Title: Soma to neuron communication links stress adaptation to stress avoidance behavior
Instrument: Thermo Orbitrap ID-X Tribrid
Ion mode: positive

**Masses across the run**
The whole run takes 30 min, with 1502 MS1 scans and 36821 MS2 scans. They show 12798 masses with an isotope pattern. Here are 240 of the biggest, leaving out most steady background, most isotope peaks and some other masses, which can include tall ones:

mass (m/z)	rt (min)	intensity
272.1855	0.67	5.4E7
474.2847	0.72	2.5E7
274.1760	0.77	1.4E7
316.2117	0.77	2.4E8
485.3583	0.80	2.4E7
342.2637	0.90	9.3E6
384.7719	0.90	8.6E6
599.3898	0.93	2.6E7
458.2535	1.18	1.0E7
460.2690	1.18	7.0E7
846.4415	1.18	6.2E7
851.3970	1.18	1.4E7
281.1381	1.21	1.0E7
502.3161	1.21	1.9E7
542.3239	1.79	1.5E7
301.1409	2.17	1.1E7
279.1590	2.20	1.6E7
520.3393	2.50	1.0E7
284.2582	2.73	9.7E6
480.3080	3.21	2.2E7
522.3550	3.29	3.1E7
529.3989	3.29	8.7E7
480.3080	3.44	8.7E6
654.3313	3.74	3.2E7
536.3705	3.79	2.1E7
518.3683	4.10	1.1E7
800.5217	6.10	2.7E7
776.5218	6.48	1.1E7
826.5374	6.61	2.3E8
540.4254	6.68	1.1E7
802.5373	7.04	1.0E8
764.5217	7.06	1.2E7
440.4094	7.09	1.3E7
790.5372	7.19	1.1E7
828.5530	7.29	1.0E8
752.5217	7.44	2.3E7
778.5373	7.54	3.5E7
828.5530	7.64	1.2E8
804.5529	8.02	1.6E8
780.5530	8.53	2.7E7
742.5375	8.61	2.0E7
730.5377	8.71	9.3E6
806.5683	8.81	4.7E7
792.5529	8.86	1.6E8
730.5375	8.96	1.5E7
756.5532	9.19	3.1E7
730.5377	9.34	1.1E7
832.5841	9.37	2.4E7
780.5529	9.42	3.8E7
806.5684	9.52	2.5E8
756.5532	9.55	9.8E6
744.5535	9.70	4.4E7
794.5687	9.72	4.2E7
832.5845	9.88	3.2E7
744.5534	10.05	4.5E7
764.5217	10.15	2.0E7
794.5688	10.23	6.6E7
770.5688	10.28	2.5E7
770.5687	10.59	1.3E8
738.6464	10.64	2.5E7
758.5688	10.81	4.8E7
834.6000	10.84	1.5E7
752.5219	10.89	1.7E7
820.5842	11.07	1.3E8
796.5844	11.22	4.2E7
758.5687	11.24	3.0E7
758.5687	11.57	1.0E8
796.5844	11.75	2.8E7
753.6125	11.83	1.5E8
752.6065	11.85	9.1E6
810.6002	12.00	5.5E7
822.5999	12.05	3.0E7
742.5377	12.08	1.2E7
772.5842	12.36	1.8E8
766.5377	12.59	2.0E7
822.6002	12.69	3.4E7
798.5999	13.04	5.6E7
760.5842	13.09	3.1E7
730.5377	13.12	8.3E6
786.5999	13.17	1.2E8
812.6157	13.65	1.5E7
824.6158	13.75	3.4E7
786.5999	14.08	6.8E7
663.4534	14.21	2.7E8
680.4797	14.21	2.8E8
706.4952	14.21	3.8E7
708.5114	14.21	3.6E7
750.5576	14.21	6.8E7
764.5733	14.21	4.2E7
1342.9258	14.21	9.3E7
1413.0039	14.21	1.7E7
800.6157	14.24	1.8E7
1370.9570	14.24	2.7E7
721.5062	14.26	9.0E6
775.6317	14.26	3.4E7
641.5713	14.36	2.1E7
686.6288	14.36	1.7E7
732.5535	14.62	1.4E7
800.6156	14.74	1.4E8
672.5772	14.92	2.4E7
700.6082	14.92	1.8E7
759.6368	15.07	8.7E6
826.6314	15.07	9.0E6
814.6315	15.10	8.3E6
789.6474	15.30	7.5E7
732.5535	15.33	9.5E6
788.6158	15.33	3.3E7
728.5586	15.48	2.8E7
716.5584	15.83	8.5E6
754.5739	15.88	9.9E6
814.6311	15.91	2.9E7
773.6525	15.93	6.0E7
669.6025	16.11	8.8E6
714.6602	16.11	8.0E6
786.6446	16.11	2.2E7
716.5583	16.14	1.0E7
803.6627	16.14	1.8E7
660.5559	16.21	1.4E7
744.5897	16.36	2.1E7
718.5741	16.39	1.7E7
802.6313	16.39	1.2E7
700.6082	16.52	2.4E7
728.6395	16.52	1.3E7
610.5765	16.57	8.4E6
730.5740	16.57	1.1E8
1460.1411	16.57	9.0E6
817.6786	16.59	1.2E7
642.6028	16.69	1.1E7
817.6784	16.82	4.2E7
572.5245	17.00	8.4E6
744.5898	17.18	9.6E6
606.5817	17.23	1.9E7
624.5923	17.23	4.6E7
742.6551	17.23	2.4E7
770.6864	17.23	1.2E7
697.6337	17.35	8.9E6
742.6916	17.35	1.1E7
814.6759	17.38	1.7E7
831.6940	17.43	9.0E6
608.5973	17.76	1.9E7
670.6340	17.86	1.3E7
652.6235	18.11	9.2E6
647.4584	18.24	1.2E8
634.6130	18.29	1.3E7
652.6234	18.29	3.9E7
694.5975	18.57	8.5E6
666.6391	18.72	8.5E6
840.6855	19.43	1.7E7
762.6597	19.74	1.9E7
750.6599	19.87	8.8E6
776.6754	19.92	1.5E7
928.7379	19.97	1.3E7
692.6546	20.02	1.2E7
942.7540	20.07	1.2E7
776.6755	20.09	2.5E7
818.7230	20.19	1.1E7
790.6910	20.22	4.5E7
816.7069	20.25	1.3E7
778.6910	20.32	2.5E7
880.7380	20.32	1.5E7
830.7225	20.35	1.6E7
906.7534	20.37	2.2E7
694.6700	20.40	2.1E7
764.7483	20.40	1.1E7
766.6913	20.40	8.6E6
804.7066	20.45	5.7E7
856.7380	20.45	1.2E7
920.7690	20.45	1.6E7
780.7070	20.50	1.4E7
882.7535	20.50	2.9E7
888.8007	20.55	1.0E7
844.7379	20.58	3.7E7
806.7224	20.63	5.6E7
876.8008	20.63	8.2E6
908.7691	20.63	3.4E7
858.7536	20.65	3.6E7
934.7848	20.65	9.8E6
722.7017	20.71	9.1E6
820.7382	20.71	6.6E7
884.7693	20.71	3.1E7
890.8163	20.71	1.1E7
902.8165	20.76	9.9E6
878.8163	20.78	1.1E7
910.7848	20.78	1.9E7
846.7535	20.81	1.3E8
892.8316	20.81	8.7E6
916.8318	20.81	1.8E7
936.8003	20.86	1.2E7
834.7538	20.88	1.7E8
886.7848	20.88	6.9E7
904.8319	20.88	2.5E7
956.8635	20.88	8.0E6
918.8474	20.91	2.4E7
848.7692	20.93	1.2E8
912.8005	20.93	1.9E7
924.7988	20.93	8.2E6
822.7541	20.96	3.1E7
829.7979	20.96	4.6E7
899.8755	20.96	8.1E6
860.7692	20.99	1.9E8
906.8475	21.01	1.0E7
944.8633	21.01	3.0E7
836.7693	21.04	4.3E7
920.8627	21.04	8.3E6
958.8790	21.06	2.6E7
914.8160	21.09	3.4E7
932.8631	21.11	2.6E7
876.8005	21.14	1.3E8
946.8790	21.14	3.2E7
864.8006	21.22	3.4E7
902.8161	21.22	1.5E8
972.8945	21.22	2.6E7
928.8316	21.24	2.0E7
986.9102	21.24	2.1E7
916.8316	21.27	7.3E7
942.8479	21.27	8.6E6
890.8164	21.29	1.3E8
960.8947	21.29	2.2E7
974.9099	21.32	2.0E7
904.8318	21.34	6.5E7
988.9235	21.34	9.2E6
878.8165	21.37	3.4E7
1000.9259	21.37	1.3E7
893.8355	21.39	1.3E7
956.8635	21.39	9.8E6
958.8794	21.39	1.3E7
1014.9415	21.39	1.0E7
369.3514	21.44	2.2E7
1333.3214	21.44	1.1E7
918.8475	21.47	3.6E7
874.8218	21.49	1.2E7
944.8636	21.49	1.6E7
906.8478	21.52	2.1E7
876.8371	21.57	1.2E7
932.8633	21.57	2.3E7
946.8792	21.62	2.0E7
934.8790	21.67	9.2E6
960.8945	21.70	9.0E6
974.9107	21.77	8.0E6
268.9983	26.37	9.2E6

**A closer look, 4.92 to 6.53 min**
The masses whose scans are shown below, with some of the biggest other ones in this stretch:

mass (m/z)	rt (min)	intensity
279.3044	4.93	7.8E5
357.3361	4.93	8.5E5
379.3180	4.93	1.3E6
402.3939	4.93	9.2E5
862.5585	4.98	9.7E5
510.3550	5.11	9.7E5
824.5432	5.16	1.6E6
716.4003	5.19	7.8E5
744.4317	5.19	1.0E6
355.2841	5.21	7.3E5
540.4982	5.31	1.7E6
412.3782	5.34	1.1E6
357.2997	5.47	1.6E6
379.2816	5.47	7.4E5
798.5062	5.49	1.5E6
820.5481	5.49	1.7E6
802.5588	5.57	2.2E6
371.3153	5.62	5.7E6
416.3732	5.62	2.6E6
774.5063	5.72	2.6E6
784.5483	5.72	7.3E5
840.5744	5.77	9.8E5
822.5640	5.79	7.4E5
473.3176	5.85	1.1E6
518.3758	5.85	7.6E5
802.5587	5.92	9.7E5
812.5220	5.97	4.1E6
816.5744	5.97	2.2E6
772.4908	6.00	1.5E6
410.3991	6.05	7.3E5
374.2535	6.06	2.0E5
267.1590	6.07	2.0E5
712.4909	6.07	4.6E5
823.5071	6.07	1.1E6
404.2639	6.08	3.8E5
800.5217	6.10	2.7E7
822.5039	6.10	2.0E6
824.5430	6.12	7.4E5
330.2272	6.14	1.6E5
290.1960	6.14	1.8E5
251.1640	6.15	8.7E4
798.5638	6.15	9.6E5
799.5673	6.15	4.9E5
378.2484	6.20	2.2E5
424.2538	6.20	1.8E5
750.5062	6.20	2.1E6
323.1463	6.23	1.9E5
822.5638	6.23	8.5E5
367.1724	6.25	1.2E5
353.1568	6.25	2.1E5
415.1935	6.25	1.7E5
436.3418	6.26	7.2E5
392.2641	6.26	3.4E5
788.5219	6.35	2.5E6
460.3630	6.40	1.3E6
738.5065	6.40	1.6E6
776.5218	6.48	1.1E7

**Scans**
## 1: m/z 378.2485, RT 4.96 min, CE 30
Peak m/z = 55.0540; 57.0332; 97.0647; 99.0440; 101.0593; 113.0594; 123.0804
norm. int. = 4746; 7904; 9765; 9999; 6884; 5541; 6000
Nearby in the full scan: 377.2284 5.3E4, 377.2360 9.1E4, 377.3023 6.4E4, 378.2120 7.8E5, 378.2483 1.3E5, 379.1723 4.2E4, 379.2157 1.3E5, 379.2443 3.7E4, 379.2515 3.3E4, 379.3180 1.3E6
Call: Likely formula C18H32O7 ([M+NH4]+, ion C18H36NO7+). Confidence 0.91.
Peaks: 55.0540 = C4H7+ | 57.0332 = C3H5O+ | 97.0647 = C6H9O+ | 99.0440 = C5H7O2+ | 101.0593 = C5H9O2+ | 113.0594 = C6H9O2+ | 123.0804 = C8H11O+

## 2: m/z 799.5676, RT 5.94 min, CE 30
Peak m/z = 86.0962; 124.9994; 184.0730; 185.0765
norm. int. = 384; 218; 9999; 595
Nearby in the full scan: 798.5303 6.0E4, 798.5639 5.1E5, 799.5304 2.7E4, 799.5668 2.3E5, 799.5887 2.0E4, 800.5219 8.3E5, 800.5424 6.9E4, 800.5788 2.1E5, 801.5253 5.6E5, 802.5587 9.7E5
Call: Probably PC 36:4;O, C44H80NO9P, as [M+H]+. The selected precursor is its M+1 isotope peak. Confidence 0.71.

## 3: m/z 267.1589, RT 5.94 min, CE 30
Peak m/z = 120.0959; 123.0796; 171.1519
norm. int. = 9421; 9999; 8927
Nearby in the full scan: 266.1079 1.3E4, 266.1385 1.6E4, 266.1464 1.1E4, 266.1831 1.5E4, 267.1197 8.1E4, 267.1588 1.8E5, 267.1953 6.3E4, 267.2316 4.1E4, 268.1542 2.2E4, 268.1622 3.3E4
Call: Tentative composition C15H23O4+. The spectrum may be mixed.

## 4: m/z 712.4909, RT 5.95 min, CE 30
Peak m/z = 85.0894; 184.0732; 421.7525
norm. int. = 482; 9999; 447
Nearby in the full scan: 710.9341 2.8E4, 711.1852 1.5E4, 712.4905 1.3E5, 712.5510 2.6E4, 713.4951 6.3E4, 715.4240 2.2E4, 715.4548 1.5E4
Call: Tentative composition C39H71NO8P+.
Peaks: 184.0732 = C5H15NO4P+

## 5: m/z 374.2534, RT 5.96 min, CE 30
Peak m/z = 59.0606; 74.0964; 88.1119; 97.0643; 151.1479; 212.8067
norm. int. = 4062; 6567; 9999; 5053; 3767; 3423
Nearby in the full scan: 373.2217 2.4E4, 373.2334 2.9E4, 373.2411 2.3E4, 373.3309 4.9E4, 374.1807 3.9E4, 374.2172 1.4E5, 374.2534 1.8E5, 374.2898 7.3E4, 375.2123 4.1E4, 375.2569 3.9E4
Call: Tentative composition C19H36NO6+. This scan alone may not settle the call. Confidence 0.84. The spectrum may be mixed.
Peaks: 74.0964 = C4H12N+ | 88.1119 = C5H14N+ | 97.0643 = C6H9O+ | 151.1479 = C11H19+

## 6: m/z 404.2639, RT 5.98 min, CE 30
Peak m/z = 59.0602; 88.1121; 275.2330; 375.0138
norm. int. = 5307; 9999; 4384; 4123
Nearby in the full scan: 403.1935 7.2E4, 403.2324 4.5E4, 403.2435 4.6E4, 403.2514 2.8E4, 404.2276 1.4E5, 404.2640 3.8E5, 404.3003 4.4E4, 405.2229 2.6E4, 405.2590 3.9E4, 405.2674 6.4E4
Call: Tentative composition C20H38NO7+. This scan alone may not settle the call. Some main peaks are unassigned, so the spectrum may be mixed.

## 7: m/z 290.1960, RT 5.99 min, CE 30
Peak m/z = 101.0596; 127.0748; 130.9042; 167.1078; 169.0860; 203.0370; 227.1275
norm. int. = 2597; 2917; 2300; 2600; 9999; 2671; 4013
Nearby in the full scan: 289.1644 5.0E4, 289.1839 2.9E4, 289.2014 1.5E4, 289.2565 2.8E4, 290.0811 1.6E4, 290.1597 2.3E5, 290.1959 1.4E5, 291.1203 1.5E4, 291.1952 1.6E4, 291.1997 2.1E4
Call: Likely formula C14H24O5 ([M+NH4]+, ion C14H28NO5+). Some main peaks are unassigned, so the spectrum may be mixed. The spectrum may be mixed.

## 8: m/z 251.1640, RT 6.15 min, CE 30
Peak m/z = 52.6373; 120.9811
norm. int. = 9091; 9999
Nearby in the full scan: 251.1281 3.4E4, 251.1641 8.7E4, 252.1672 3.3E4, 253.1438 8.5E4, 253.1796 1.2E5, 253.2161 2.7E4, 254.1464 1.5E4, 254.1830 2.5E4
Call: Tentative composition C15H23O3+. Another ion of the same compound would help confirm this. Some main peaks are unassigned, so the spectrum may be mixed.

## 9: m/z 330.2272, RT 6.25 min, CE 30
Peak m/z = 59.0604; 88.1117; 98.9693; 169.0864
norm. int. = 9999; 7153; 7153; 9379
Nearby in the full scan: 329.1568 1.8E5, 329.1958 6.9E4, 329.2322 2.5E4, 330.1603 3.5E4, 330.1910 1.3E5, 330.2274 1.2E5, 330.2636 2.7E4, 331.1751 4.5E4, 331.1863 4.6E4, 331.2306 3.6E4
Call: Tentative composition C17H32NO5+. Some main peaks are unassigned, so the spectrum may be mixed. The spectrum may be mixed.

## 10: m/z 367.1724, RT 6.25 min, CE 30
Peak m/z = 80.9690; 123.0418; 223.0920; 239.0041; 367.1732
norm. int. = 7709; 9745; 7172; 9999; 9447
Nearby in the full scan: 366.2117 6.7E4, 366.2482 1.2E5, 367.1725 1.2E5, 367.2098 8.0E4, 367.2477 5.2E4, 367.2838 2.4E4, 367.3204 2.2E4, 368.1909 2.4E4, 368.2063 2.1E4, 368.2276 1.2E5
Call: The ion is C17H28NaO7+. Another ion of the same compound would help confirm this. The spectrum may be mixed.

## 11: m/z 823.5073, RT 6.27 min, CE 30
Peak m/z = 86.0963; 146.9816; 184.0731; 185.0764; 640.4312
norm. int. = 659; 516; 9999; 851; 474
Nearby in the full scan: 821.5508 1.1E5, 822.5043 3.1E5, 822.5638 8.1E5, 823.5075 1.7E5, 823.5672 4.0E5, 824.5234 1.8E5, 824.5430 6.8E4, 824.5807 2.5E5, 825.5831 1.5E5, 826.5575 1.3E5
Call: The ion is C46H74NNaO8P+. Confidence 0.96. Likely class: Glycerophospholipids. The selected precursor is its M+1 isotope peak. The spectrum may be mixed.

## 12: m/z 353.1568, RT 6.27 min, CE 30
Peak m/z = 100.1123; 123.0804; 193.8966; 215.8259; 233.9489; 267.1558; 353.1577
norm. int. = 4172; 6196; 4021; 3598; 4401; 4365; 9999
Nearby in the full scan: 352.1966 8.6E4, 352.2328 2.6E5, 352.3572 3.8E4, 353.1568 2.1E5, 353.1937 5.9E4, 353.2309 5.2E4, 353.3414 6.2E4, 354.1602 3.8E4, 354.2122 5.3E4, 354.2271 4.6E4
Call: Tentative composition C16H26NaO7+. The spectrum may be mixed.

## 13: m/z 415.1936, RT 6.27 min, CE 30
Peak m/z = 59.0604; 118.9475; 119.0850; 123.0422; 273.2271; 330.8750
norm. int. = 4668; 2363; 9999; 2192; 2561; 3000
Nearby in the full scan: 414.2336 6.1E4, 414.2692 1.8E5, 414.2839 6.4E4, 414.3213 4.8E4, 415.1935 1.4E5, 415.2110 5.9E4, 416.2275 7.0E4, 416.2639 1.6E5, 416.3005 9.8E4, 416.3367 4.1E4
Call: Tentative composition C18H32NaO9+. Another ion of the same compound would help confirm this. Some main peaks are unassigned, so the spectrum may be mixed. The spectrum may be mixed.

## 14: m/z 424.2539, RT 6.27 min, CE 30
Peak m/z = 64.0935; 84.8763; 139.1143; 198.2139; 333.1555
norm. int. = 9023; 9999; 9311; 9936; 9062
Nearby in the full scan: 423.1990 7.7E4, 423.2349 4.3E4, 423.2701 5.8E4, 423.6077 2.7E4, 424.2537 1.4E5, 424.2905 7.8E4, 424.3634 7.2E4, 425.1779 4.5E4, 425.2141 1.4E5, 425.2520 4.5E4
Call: Tentative composition C19H38NO9+. Another ion of the same compound would help confirm this. Some main peaks are unassigned, so the spectrum may be mixed. The spectrum may be mixed.

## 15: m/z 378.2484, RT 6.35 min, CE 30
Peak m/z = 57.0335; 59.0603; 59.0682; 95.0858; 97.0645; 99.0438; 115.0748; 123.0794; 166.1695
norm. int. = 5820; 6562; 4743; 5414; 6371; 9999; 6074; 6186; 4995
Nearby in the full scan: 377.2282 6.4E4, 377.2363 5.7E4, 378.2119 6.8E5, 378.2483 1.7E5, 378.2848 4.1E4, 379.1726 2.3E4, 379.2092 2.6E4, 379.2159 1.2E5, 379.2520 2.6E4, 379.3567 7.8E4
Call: Tentative composition C18H36NO7+. This scan alone may not settle the call. Confidence 0.84. The spectrum may be mixed.
Peaks: 57.0335 = C3H5O+ | 95.0858 = C7H11+ | 97.0645 = C6H9O+ | 99.0438 = C5H7O2+ | 115.0748 = C6H11O2+ | 123.0794 = C8H11O+

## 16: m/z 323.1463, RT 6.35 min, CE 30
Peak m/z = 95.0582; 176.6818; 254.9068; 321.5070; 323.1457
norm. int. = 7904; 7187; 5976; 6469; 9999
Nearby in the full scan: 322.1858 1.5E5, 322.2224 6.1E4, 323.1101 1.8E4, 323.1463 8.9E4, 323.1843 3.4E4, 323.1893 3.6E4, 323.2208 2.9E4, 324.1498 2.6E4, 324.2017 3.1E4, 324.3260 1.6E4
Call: Tentative composition C15H24NaO6+. Another ion of the same compound would help confirm this. Some main peaks are unassigned, so the spectrum may be mixed. The spectrum may be mixed.

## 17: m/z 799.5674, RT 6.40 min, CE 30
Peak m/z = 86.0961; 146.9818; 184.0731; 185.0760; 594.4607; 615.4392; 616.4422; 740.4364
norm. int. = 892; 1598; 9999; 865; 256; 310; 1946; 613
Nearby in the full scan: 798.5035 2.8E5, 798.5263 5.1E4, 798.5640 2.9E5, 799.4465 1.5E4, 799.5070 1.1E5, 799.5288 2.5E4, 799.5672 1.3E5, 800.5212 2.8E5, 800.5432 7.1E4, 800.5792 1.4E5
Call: Probably PC 36:4;O, C44H80NO9P, as [M+H]+. The selected precursor is its M+1 isotope peak. Confidence 0.88. The spectrum may be mixed.

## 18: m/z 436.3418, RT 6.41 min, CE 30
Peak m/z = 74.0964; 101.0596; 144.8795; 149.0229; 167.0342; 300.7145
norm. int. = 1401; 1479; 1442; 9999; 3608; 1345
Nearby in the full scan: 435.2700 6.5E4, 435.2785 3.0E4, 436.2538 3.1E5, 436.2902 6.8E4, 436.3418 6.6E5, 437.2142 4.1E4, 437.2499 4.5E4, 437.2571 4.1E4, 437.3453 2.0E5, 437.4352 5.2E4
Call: Tentative composition C26H46NO4+. Confidence 0.78.
Ranked candidates for C26H42O4 [M+NH4]+: Dinonyl phthalate, CCCCCCCCCOC(=O)c1ccccc1C(=O)OCCCCCCCCC 15% | 2-octadecoxycarbonylbenzoic acid, CCCCCCCCCCCCCCCCCCOC(=O)c1ccccc1C(=O)O 4% | Octyl decyl phthalate, CCCCCCCCCCOC(=O)c1ccccc1C(=O)OCCCCCCCC 4% | other 77%
Peaks: 101.0596 = C5H9O2+ | 149.0229 = C8H5O3+ | 167.0342 = C8H7O4+

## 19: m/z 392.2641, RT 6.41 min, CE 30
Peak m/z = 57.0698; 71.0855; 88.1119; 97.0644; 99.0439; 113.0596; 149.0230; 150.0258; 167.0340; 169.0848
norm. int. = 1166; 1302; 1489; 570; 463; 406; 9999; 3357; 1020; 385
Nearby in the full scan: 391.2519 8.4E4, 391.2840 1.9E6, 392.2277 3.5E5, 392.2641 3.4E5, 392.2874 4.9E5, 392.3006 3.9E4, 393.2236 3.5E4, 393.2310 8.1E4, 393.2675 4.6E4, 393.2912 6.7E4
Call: Tentative composition C19H38NO7+. Another ion of the same compound would help confirm this. Confidence 0.83. The spectrum may be mixed.
Peaks: 57.0698 = C4H9+ | 71.0855 = C5H11+ | 88.1119 = C5H14N+ | 97.0644 = C6H9O+ | 99.0439 = C5H7O2+ | 113.0596 = C6H9O2+ | 149.0230 = C8H5O3+ | 167.0340 = C8H7O4+

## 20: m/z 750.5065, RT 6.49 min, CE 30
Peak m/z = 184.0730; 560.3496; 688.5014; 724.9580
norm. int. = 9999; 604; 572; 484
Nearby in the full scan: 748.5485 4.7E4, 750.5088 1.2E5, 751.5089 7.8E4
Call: Likely formula C42H72NO8P ([M+H]+, ion C42H73NO8P+). Confidence 0.78. Likely class: Glycerophospholipids.
Peaks: 184.0730 = C5H15NO4P+ | 560.3496 = C32H51NO5P+ (C10H22O3 lost)

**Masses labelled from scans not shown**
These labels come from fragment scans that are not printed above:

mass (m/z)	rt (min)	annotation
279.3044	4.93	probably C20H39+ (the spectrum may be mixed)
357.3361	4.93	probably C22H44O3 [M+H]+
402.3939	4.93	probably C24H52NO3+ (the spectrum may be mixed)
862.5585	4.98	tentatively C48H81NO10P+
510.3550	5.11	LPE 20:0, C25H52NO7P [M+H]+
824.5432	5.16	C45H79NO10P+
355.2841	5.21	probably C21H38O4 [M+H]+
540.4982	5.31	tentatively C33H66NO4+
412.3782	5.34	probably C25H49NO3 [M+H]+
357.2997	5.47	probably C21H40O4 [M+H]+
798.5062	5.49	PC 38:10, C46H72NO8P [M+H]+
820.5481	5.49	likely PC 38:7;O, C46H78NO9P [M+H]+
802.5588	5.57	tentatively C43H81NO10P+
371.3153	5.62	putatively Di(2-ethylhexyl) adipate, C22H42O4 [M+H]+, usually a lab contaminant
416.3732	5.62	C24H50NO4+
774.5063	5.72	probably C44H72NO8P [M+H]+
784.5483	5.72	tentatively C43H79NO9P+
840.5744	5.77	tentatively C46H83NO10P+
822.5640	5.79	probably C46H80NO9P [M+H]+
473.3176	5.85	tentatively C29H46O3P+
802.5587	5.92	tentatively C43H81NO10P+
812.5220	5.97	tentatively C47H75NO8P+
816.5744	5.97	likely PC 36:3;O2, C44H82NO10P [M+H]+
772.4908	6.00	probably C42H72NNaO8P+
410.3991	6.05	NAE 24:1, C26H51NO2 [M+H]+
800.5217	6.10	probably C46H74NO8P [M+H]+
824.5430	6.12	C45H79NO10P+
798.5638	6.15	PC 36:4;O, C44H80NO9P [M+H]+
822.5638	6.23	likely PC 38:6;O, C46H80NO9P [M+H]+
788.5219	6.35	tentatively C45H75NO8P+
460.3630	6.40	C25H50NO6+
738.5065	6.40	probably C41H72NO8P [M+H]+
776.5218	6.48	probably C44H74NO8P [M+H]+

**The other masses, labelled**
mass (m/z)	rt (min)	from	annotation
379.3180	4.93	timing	probably [M+Na]+ of the molecule that gives 357.3361 (C22H44O3)
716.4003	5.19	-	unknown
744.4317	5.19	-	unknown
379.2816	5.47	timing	probably [M+Na]+ of the molecule that gives 357.2997 (C21H40O4)
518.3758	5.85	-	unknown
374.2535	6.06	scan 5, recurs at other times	tentatively C19H36NO6+ (the spectrum may be mixed) (perhaps background, or a peak's tail)
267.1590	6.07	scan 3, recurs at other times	tentatively C15H23O4+ (the spectrum may be mixed) (perhaps background, or a peak's tail)
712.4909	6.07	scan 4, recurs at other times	tentatively C39H71NO8P+ (perhaps background, or a peak's tail)
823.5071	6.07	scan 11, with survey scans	probably an isotope peak of 822.5039
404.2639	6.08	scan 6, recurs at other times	tentatively C20H38NO7+ (the spectrum may be mixed) (perhaps background, or a peak's tail)
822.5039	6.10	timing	probably [M+Na]+ of the molecule that gives 800.5217 (C46H74NO8P)
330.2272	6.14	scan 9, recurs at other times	tentatively C17H32NO5+ (the spectrum may be mixed) (perhaps background, or a peak's tail)
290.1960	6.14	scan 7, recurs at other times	probably C14H24O5 [M+NH4]+ (the spectrum may be mixed) (perhaps background, or a peak's tail)
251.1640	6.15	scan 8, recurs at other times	tentatively C15H23O3+ (the spectrum may be mixed) (perhaps background, or a peak's tail)
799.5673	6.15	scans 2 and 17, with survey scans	probably an isotope peak of 798.5638
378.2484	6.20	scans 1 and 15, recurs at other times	probably C18H32O7 [M+NH4]+ (perhaps background, or a peak's tail)
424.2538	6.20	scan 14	tentatively C19H38NO9+ (the spectrum may be mixed)
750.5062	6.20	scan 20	probably C42H72NO8P [M+H]+
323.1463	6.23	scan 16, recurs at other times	tentatively C15H24NaO6+ (the spectrum may be mixed) (perhaps background, or a peak's tail)
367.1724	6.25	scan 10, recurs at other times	probably C17H28NaO7+ (the spectrum may be mixed) (perhaps background, or a peak's tail)
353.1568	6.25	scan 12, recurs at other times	tentatively C16H26NaO7+ (the spectrum may be mixed) (perhaps background, or a peak's tail)
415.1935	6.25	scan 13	tentatively C18H32NaO9+ (the spectrum may be mixed)
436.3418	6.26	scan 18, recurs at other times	tentatively C26H46NO4+ (perhaps background, or a peak's tail)
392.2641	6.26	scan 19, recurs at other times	tentatively C19H38NO7+ (the spectrum may be mixed) (perhaps background, or a peak's tail)

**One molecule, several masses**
- At 4.93 min, 2 masses probably come from one molecule, C22H44O3: 357.3361 [M+H]+ and 379.3180 [M+Na]+.
- At 5.47 min, 2 masses probably come from one molecule, C21H40O4: 357.2997 [M+H]+ and 379.2816 [M+Na]+.
- At 6.10 min, 2 masses probably come from one molecule, C46H74NO8P: 800.5217 [M+H]+ and 822.5039 [M+Na]+.